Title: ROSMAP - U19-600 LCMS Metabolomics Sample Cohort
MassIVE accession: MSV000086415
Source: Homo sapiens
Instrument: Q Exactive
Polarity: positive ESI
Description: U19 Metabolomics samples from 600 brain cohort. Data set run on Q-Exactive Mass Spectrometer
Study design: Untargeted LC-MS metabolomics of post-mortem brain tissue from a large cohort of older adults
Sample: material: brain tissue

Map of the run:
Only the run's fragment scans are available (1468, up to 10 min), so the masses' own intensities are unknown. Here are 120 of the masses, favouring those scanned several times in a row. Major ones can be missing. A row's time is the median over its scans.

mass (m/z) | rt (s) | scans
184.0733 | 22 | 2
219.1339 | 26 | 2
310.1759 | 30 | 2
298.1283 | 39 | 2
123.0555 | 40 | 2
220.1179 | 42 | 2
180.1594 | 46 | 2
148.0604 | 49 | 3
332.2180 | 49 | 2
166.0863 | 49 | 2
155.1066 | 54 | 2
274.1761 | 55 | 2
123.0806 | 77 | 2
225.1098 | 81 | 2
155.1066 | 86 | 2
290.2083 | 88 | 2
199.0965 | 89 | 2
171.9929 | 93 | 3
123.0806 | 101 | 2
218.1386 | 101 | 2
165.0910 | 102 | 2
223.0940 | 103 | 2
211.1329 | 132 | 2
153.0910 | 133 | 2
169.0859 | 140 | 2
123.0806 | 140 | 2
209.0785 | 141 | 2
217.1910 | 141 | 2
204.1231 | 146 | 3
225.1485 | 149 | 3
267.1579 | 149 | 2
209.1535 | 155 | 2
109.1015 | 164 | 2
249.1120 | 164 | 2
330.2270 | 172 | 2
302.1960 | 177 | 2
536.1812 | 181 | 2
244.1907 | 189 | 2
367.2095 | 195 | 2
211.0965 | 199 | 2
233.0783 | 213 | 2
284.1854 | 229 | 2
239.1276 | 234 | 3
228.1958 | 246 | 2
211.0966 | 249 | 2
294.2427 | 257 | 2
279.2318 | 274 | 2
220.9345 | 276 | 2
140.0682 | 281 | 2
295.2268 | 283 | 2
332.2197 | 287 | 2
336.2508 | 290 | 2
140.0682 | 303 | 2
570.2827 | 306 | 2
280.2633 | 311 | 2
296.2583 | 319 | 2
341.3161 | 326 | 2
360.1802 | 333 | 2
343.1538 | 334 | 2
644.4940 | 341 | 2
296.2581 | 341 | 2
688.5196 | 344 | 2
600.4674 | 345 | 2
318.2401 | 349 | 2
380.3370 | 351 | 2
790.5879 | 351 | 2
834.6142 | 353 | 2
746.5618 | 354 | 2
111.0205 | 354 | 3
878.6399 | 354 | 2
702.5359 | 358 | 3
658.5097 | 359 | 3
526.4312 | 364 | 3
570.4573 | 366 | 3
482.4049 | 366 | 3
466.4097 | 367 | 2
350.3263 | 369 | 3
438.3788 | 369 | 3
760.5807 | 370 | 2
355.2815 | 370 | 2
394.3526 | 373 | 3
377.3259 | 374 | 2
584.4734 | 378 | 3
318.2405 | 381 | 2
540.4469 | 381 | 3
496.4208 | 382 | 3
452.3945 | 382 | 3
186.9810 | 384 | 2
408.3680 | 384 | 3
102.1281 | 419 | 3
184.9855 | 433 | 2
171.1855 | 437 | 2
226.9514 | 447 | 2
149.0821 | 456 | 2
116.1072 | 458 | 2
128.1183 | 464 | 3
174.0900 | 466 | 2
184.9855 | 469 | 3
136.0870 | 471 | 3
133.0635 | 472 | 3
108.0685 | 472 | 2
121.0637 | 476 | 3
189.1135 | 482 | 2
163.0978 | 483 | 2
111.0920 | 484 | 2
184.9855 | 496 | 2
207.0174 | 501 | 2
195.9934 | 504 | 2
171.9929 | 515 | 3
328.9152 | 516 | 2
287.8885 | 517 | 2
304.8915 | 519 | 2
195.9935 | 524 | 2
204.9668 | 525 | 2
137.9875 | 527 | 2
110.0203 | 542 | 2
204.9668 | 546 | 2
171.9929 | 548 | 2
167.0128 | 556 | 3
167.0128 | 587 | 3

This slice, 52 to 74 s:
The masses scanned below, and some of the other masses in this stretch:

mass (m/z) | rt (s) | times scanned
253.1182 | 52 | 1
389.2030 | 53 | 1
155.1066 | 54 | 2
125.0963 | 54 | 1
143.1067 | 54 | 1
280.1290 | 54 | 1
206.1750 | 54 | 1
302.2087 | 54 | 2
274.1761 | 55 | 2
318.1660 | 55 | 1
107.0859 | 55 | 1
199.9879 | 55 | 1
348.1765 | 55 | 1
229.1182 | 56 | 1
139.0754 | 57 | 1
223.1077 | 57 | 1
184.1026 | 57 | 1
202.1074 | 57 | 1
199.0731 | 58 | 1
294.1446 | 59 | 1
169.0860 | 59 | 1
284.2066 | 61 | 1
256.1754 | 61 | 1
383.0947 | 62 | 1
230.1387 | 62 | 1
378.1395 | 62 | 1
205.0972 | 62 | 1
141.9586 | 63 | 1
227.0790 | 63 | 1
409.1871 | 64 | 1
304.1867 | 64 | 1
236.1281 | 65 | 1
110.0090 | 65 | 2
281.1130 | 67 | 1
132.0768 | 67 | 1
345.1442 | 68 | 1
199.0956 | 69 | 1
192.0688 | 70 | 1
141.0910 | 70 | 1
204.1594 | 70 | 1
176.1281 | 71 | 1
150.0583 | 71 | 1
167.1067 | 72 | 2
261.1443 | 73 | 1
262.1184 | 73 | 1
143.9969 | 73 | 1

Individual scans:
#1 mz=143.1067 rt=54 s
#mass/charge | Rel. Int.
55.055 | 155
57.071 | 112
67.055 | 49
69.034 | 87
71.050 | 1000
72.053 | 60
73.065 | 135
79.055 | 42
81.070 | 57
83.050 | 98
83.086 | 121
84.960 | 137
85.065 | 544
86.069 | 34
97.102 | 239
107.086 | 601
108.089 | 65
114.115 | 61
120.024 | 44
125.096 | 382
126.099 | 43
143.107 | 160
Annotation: Ion C8H15O2+, likely [M+H]+ of C8H14O2; structure open. (p = 0.89).
Annotated peaks:
- 55.055: C4H7+ (loss of C4H8O2)
- 57.071: C4H9+ (loss of C4H6O2)
- 67.055: C5H7+ (loss of C3H8O2)
- 69.034: C4H5O+ (loss of C4H10O)
- 71.050: C4H7O+ (loss of C4H8O)
- 73.065: C4H9O+ (loss of C4H6O)
- 79.055: C6H7+
- 81.070: C6H9+ (loss of C2H6O2)
- 83.050: C5H7O+ (loss of C3H8O)
- 83.086: C6H11+ (loss of C2H4O2)
- 85.065: C5H9O+ (loss of C3H6O)
- 97.102: C7H13+ (loss of CH2O2)
- 107.086: C8H11+ (loss of 2 H2O)
- 125.096: C8H13O+ (loss of H2O)
- 143.107: precursor

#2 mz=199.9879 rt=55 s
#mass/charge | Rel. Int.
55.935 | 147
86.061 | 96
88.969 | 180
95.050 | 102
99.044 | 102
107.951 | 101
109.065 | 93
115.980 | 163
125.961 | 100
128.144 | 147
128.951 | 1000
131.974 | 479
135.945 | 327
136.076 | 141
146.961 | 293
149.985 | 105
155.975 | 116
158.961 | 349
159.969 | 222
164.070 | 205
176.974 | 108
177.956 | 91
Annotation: Reads as inorganic or metal-containing ion. (p = 0.80)

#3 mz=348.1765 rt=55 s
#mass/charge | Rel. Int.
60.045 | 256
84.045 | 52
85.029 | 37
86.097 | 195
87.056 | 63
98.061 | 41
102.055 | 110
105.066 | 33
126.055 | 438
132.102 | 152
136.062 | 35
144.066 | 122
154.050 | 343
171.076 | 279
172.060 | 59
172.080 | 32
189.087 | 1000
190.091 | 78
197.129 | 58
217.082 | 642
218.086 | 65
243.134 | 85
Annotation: Ion C14H26N3O7+, likely [M+H]+ of C14H25N3O7; structure open. (p = 1.00). Class: Carboxylic acids and derivatives.
Annotated peaks:
- 60.045: C2H6NO+
- 84.045: C4H6NO+
- 86.097: C5H12N+
- 87.056: C3H7N2O+
- 98.061: C5H8NO+
- 102.055: C4H8NO2+
- 126.055: C6H8NO2+
- 132.102: C6H14NO2+
- 144.066: C6H10NO3+
- 154.050: C7H8NO3+ (loss of C7H18N2O4)
- 171.076: C7H11N2O3+ (loss of C7H15NO4)
- 172.060: C7H10NO4+ (loss of C7H16N2O3)
- 189.087: C7H13N2O4+ (loss of C7H13NO3)
- 197.129: C10H17N2O2+ (loss of C4H9NO5)
- 217.082: C8H13N2O5+ (loss of C6H13NO2)
- 243.134: C11H19N2O4+ (loss of C3H7NO3)
Structure candidates for C14H25N3O7 [M+H]+, most likely first:
- 0.24 Ser-Glu-Leu, CC(C)CC(NC(=O)C(CCC(=O)O)NC(=O)C(N)CO)C(=O)O
- 0.07 Ser-Glu-Ile, CCC(C)C(NC(=O)C(CCC(=O)O)NC(=O)C(N)CO)C(=O)O
- 0.69 something else

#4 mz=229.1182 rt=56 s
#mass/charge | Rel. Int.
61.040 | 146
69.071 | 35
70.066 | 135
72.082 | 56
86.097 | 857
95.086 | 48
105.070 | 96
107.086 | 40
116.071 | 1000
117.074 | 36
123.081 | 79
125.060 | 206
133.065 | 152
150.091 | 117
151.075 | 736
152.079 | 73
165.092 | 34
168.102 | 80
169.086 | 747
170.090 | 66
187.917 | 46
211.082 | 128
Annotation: Ion C10H17N2O4+, likely [M+H]+ of C10H16N2O4; structure open. (p = 0.81).
Annotated peaks:
- 70.066: C4H8N+ (loss of C6H9NO4)
- 72.082: C4H10N+ (loss of C6H7NO4)
- 86.097: C5H12N+ (loss of C5H5NO4)
- 95.086: C7H11+ (loss of C3H6N2O4)
- 105.070: C8H9+ (loss of C2H8N2O4)
- 116.071: C5H10NO2+ (loss of C5H7NO2)
- 123.081: C8H11O+ (loss of C2H6N2O3)
- 125.060: C7H9O2+ (loss of C3H8N2O2)
- 133.065: C9H9O+
- 150.091: C9H12NO+ (loss of CH5NO3)
- 151.075: C9H11O2+ (loss of CH6N2O2)
- 168.102: C9H14NO2+ (loss of CH3NO2)
- 169.086: C9H13O3+ (loss of CH4N2O)

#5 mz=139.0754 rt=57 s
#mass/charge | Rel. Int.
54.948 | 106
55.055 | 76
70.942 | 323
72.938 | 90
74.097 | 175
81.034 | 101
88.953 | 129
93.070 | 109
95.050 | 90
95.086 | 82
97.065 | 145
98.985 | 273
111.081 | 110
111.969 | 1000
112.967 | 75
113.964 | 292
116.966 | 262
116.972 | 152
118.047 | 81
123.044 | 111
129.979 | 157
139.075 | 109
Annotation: Ion formula probably C8H11O2+. Another ion of the same compound would help confirm this. Some main peaks are unassigned, so the spectrum may be mixed.

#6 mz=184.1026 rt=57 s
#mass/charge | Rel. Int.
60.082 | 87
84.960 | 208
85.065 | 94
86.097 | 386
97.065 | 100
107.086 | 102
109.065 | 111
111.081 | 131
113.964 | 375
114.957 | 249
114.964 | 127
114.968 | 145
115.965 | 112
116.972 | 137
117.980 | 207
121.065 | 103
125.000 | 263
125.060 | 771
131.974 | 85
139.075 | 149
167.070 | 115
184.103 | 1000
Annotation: By mass alone: 107.086 C8H11+. No confident formula. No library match.

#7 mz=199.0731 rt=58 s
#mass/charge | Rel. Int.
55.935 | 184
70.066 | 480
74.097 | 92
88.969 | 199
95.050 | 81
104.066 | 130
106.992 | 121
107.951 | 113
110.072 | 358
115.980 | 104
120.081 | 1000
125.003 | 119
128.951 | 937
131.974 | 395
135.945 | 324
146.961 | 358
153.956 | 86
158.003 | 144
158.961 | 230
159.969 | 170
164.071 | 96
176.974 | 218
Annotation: Likely calcium adduct ion: CaC5H16N2O2Na+. (p = 0.73)

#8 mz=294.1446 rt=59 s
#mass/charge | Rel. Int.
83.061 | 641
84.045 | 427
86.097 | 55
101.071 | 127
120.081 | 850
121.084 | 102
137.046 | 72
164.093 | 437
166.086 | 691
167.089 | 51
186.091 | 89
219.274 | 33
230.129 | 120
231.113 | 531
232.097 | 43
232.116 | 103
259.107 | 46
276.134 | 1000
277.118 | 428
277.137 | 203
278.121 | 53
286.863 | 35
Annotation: Tentatively Gln-Phe, NC(=O)CCC(N)C(=O)NC(Cc1ccccc1)C(=O)O or a related isomer (C14H19N3O4, [M+H]+). (p = 0.67). Class: Carboxylic acids and derivatives.
Annotated peaks:
- 83.061: C4H7N2+
- 84.045: C4H6NO+
- 86.097: C5H12N+
- 101.071: C4H9N2O+ (loss of C10H11NO3)
- 120.081: C8H10N+ (loss of C6H10N2O4)
- 166.086: C9H12NO2+ (loss of C5H8N2O2)
- 186.091: C12H12NO+ (loss of C2H8N2O3)
- 230.129: C13H16N3O+ (loss of CH2O2 + H2O)
- 231.113: C13H15N2O2+ (loss of CH5NO2)
- 232.097: C13H14NO3+ (loss of CH6N2O)
- 259.107: C14H15N2O3+ (loss of H2O + NH3)
- 276.134: C14H18N3O3+ (loss of H2O)
- 277.118: C14H17N2O4+ (loss of NH3)

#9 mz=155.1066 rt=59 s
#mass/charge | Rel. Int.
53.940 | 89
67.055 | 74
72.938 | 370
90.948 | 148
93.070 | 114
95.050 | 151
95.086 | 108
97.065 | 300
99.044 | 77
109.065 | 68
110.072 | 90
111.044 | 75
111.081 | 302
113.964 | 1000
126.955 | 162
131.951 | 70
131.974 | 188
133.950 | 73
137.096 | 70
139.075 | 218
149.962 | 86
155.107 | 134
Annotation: Ion C9H15O2+, likely [M+H]+ of C9H14O2; structure open. Some main peaks are unassigned, so the spectrum may be mixed.

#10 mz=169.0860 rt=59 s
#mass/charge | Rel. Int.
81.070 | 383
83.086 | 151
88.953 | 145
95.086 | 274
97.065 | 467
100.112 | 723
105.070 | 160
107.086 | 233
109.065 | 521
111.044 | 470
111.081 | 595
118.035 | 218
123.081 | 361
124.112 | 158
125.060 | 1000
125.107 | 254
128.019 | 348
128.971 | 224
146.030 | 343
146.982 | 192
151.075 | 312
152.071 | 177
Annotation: Ion C9H13O3+, likely [M+H]+ of C9H12O3; structure open. (p = 0.72).
Annotated peaks:
- 81.070: C6H9+ (loss of C3H4O3)
- 83.086: C6H11+ (loss of C3H2O3)
- 95.086: C7H11+ (loss of C2H2O3)
- 97.065: C6H9O+ (loss of C3H4O2)
- 105.070: C8H9+ (loss of CH2O2 + H2O)
- 107.086: C8H11+ (loss of CH2O3)
- 109.065: C7H9O+ (loss of C2H4O2)
- 111.044: C6H7O2+ (loss of C3H6O)
- 111.081: C7H11O+ (loss of C2H2O2)
- 123.081: C8H11O+ (loss of CH2O2)
- 125.060: C7H9O2+ (loss of C2H4O)
- 151.075: C9H11O2+ (loss of H2O)
Structure candidates for C9H12O3 [M+H]+, most likely first:
- 0.07 methylhexahydrophthalic anhydride, CC12CCCCC1C(=O)OC2=O
- 0.05 3-(2,5-dimethyl-3-oxofuran-2-yl)propanal, CC1=CC(=O)C(C)(CCC=O)O1
- 0.88 something else

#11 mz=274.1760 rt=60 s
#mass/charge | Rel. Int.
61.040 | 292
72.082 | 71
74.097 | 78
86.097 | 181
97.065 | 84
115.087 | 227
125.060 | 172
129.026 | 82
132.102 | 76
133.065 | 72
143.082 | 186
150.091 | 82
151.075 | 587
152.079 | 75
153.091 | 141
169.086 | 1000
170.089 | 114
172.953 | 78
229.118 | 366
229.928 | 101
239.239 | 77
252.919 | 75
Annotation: Ion C12H24N3O4+, likely [M+H]+ of C12H23N3O4; structure open. (p = 0.89). Class: Carboxylic acids and derivatives. This scan alone may not settle the call.
Annotated peaks:
- 72.082: C4H10N+
- 74.097: C4H12N+
- 86.097: C5H12N+ (loss of C7H12N2O4)
- 97.065: C6H9O+ (loss of C6H15N3O3)
- 115.087: C5H11N2O+ (loss of C7H13NO3)
- 125.060: C7H9O2+ (loss of C5H15N3O2)
- 132.102: C6H14NO2+ (loss of C6H10N2O2)
- 133.065: C9H9O+
- 143.082: C6H11N2O2+ (loss of C6H13NO2)
- 150.091: C9H12NO+
- 151.075: C9H11O2+
- 153.091: C9H13O2+ (loss of C3H11N3O2)
- 169.086: C9H13O3+ (loss of C3H11N3O)
- 229.118: C10H17N2O4+ (loss of C2H7N)
Structure candidates for C12H23N3O4 [M+H]+, most likely first:
- 0.10 COC(=O)C(CCC(N)=O)NC(=O)C(N)CC(C)C (in silico)
- 0.04 CCC(C)C(N)C(=O)NC(CCC(N)=O)C(=O)OC (in silico)
- 0.86 something else

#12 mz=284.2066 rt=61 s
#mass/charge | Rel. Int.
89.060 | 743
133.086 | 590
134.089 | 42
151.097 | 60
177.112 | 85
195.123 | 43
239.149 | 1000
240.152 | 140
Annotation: Tentatively 3,6,9,12,15-Pentaoxaheptadecan-1-ol, CCOCCOCCOCCOCCOCCO (C12H26O6, [M+NH4]+). (p = 0.55). Class: Organooxygen compounds.
Annotated peaks:
- 89.060: C4H9O2+
- 133.086: C6H13O3+
- 151.097: C6H15O4+ (loss of C6H15NO2)
- 195.123: C8H19O5+ (loss of C4H11NO)
- 239.149: C10H23O6+ (loss of C2H7N)
Structure candidates for C12H26O6 [M+NH4]+, most likely first:
- 0.55 3,6,9,12,15-Pentaoxaheptadecan-1-ol, CCOCCOCCOCCOCCOCCO
- 0.45 something else

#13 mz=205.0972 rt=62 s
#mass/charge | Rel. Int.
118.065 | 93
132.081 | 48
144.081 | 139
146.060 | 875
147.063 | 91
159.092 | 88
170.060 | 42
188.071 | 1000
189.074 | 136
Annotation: [M+H]+, C11H12N2O2, NC(Cc1c[nH]c2ccccc12)C(=O)O, Tryptophan [level 2] The isomer O=C(O)CNCc1c[nH]c2ccccc12 fits about as well. (Organoheterocyclic compounds > Indoles and derivatives).
Annotated peaks:
- 118.065: C8H8N+ (loss of C3H5NO2)
- 132.081: C9H10N+ (loss of C2H3NO2)
- 144.081: C10H10N+ (loss of CH3NO2)
- 146.060: C9H8NO+ (loss of C2H5NO)
- 159.092: C10H11N2+ (loss of CH2O2)
- 170.060: C11H8NO+ (loss of H2O + NH3)
- 188.071: C11H10NO2+ (loss of NH3)

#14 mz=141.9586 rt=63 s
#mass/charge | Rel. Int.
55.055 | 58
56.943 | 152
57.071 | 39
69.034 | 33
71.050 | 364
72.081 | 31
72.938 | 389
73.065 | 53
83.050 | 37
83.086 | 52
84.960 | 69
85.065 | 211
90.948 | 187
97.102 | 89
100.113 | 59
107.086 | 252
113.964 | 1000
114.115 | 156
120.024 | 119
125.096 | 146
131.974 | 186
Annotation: Likely iron adduct ion: FeC3H4NO2+. (p = 0.97)

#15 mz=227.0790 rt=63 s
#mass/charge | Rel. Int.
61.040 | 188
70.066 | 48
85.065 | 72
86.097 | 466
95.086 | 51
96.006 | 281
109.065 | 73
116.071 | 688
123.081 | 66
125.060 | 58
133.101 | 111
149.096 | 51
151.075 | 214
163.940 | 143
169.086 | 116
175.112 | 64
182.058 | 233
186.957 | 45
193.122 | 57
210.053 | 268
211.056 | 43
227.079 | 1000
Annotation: Comes out with scan 13, and together they fit one molecule, C11H12N2O2, as [M+H]+ there and [M+Na]+ here. Tentatively Tryptophan, NC(Cc1c[nH]c2ccccc12)C(=O)O (C11H12N2O2, [M+Na]+). (p = 0.57).
Annotated peaks:
- 70.066: C4H8N+ (loss of C7H4NNaO2)
- 85.065: C5H9O+ (loss of C6H3N2NaO)
- 95.086: C7H11+ (loss of C4HN2NaO2)
- 96.006: C2H3NNaO2+ (loss of C9H9N)
- 109.065: C7H9O+ (loss of C4H3N2NaO)
- 116.071: C5H10NO2+ (loss of C6H2NNa)
- 123.081: C8H11O+ (loss of C3HN2NaO)
- 125.060: C7H9O2+ (loss of C4H3N2Na)
- 151.075: C9H11O2+ (loss of C2HN2Na)
- 169.086: C10H12NNa+•
- 182.058: C10H9NNaO+ (loss of CH3NO)
- 210.053: C11H9NNaO2+ (loss of NH3)
- 227.079: precursor
Structure candidates for C11H12N2O2 [M+Na]+, most likely first:
- 0.57 Tryptophan, NC(Cc1c[nH]c2ccccc12)C(=O)O
- 0.04 Isotryptophan, NC(Cc1cc2ccccc2[nH]1)C(=O)O
- 0.39 something else

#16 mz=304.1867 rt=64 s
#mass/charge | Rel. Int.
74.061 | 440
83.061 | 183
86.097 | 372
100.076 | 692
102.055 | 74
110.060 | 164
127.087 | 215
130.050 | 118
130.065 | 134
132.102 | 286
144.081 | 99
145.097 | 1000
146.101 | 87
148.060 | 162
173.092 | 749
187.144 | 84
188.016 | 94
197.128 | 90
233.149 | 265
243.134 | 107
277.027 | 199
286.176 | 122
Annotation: Tentatively Ala-Thr-Leu, CC(C)CC(NC(=O)C(NC(=O)C(C)N)C(C)O)C(=O)O or a related isomer (C13H25N3O5, [M+H]+). (p = 0.50). Class: Polypeptides.
Annotated peaks:
- 74.061: C3H8NO+
- 83.061: C4H7N2+
- 86.097: C5H12N+
- 100.076: C5H10NO+
- 102.055: C4H8NO2+
- 110.060: C6H8NO+ (loss of C7H18N2O4)
- 127.087: C6H11N2O+ (loss of C7H15NO4)
- 130.050: C5H8NO3+ (loss of C8H18N2O2)
- 130.065: C9H8N+
- 132.102: C6H14NO2+ (loss of C7H12N2O3)
- 144.081: C10H10N+
- 145.097: C6H13N2O2+ (loss of C7H13NO3)
- 148.060: C5H10NO4+ (loss of C8H16N2O)
- 173.092: C7H13N2O3+ (loss of C6H13NO2)
- 187.144: C9H19N2O2+ (loss of C4H7NO3)
- 197.128: C10H17N2O2+ (loss of C3H9NO3)
- 233.149: C10H21N2O4+ (loss of C3H5NO)
- 243.134: C11H19N2O4+ (loss of C2H7NO)
- 286.176: C13H24N3O4+ (loss of H2O)
Structure candidates for C13H25N3O5 [M+H]+, most likely first:
- 0.27 Ala-Thr-Leu, CC(C)CC(NC(=O)C(NC(=O)C(C)N)C(C)O)C(=O)O
- 0.07 Ala-Thr-Ile, CCC(C)C(NC(=O)C(NC(=O)C(C)N)C(C)O)C(=O)O
- 0.66 something else

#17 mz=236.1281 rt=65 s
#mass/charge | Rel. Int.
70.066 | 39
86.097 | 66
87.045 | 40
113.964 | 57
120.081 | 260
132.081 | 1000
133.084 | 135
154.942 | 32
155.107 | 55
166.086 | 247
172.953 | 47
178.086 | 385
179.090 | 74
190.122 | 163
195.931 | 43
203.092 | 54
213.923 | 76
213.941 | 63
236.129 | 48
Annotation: Tentatively 2-(3-oxobutylamino)-3-phenylpropanoic acid, CC(=O)CCNC(Cc1ccccc1)C(=O)O (C13H17NO3, [M+H]+). (p = 0.51). Class: Carboxylic acids and derivatives.
Annotated peaks:
- 86.097: C5H12N+ (loss of C8H6O3)
- 120.081: C8H10N+ (loss of C5H8O3)
- 132.081: C9H10N+ (loss of C4H8O3)
- 155.107: C9H15O2+ (loss of C4H3NO)
- 166.086: C9H12NO2+ (loss of C4H6O)
- 178.086: C10H12NO2+ (loss of C3H6O)
- 190.122: C12H16NO+ (loss of CH2O2)
- 236.129: precursor
Structure candidates for C13H17NO3 [M+H]+, most likely first:
- 0.51 2-(3-oxobutylamino)-3-phenylpropanoic acid, CC(=O)CCNC(Cc1ccccc1)C(=O)O
- 0.49 something else

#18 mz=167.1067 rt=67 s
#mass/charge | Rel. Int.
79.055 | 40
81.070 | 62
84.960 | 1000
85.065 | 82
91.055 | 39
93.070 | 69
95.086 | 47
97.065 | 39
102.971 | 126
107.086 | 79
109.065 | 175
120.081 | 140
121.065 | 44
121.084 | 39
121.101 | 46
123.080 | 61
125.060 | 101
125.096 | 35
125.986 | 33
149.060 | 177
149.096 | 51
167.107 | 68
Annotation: Losses from the precursor: C3H6 to 125.060. By mass alone: 149.096 C10H13O+, 125.060 C7H9O2+, 123.080 C8H11O+, 120.081 C8H10N+, 109.065 C7H9O+, 107.086 C8H11+, 93.070 C7H9+, 85.065 C5H9O+, 81.070 C6H9+. No confident formula. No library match.

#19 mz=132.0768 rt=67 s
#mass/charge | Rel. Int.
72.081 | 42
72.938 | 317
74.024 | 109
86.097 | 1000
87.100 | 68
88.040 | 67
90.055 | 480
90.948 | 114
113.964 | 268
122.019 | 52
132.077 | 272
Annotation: Composition C4H10N3O2+; not identified further. Some main peaks are unassigned, so the spectrum may be mixed.

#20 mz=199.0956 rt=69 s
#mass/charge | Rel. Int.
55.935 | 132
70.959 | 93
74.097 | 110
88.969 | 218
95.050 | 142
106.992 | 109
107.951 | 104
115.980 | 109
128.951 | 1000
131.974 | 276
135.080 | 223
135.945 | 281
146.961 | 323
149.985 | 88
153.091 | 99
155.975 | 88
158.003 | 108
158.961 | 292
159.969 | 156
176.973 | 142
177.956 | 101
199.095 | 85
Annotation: Losses from the precursor: CH2O2 + H2O to 135.080. By mass alone: 135.080 C9H11O+, 95.050 C6H7O+. No confident formula. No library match.

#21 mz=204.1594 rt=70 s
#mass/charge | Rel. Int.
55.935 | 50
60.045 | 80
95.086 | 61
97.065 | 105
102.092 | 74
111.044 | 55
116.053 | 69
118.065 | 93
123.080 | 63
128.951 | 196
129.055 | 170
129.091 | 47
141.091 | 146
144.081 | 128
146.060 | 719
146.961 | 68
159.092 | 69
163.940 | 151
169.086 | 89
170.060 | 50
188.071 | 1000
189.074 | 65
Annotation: Ion formula probably C10H22NO3+. This scan alone may not settle the call. Some main peaks are unassigned, so the spectrum may be mixed.

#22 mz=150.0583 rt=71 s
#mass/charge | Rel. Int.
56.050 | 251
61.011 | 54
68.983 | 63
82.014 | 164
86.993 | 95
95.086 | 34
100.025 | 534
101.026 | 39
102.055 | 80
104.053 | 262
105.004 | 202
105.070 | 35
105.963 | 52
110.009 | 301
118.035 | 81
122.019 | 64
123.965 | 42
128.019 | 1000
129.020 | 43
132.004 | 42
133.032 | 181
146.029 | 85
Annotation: Ion formula probably C5H12NO2S+. May be an in-source fragment. Some main peaks are unassigned, so the spectrum may be mixed.

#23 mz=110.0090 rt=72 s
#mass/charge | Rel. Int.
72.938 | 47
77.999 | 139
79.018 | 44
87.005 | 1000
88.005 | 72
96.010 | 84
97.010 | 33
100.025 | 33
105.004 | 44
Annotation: Likely magnesium adduct ion: MgC3H4NO2+. (p = 0.94)

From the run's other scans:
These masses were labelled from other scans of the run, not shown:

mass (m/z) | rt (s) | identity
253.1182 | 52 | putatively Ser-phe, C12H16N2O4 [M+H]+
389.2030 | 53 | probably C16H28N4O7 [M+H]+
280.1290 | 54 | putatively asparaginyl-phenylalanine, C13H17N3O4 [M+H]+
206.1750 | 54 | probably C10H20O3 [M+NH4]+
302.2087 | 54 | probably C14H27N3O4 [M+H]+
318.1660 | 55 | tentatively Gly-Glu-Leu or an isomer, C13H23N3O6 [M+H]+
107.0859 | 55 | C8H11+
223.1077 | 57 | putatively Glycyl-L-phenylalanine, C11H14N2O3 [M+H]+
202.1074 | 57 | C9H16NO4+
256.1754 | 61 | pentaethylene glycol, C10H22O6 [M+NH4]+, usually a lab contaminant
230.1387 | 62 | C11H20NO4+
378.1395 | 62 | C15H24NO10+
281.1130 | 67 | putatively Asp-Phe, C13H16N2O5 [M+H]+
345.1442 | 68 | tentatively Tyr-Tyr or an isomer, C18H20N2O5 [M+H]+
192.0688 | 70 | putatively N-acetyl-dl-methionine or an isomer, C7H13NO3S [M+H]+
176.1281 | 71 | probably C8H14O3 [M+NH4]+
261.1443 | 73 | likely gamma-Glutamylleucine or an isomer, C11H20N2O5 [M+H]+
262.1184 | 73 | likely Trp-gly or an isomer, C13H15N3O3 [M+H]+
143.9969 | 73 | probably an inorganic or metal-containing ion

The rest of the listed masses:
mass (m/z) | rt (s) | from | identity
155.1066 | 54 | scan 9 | probably C9H14O2 [M+H]+ (the spectrum may be mixed)
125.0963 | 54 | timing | probably [M+H-H2O]+ of the molecule that gives 143.1067 (C8H14O2)
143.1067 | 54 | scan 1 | probably C8H14O2 [M+H]+
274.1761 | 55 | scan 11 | probably C12H23N3O4 [M+H]+
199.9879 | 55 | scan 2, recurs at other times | probably an inorganic or metal-containing ion (perhaps background, or a peak's tail)
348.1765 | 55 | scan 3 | probably C14H25N3O7 [M+H]+
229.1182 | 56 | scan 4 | probably C10H16N2O4 [M+H]+
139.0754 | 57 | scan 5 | tentatively C8H11O2+ (the spectrum may be mixed)
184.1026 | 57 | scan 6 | unassigned
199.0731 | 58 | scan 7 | probably a calcium adduct ion
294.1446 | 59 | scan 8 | tentatively Gln-Phe or an isomer, C14H19N3O4 [M+H]+
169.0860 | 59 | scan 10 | probably C9H12O3 [M+H]+
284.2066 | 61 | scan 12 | tentatively 3,6,9,12,15-Pentaoxaheptadecan-1-ol, C12H26O6 [M+NH4]+, usually a lab contaminant
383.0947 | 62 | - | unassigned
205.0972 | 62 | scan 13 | putatively Tryptophan or an isomer, C11H12N2O2 [M+H]+
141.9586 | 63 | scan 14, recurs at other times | probably an iron adduct ion (perhaps background, or a peak's tail)
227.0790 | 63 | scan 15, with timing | probably [M+Na]+ of the molecule that gives 205.0972 (putatively Tryptophan or an isomer)
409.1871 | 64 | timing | probably [2M+H]+ of the molecule that gives 205.0972 (putatively Tryptophan or an isomer)
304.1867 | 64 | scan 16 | tentatively Ala-Thr-Leu or an isomer, C13H25N3O5 [M+H]+
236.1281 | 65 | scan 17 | tentatively 2-(3-oxobutylamino)-3-phenylpropanoic acid, C13H17NO3 [M+H]+
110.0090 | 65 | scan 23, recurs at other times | probably a magnesium adduct ion (perhaps background, or a peak's tail)
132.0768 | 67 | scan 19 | probably C4H10N3O2+ (the spectrum may be mixed)
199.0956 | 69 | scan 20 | unassigned
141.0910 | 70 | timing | probably [M+H-H2O]+ of the molecule that gives 176.1281 (C8H14O3)
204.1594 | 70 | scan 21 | tentatively C10H22NO3+ (the spectrum may be mixed)
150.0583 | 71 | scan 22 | tentatively C5H12NO2S+ (the spectrum may be mixed)
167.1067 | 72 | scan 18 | unassigned

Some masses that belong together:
- At 54 s, 2 masses probably come from one molecule, C8H14O2: 143.1067 [M+H]+ and 125.0963 [M+H-H2O]+.
- At 62 s, 3 masses probably come from one molecule, putatively Tryptophan or an isomer (C11H12N2O2): 205.0972 [M+H]+, 227.0790 [M+Na]+ and 409.1871 [2M+H]+.
- At 71 s, 2 masses probably come from one molecule, C8H14O3: 176.1281 [M+NH4]+ and 141.0910 [M+H-H2O]+.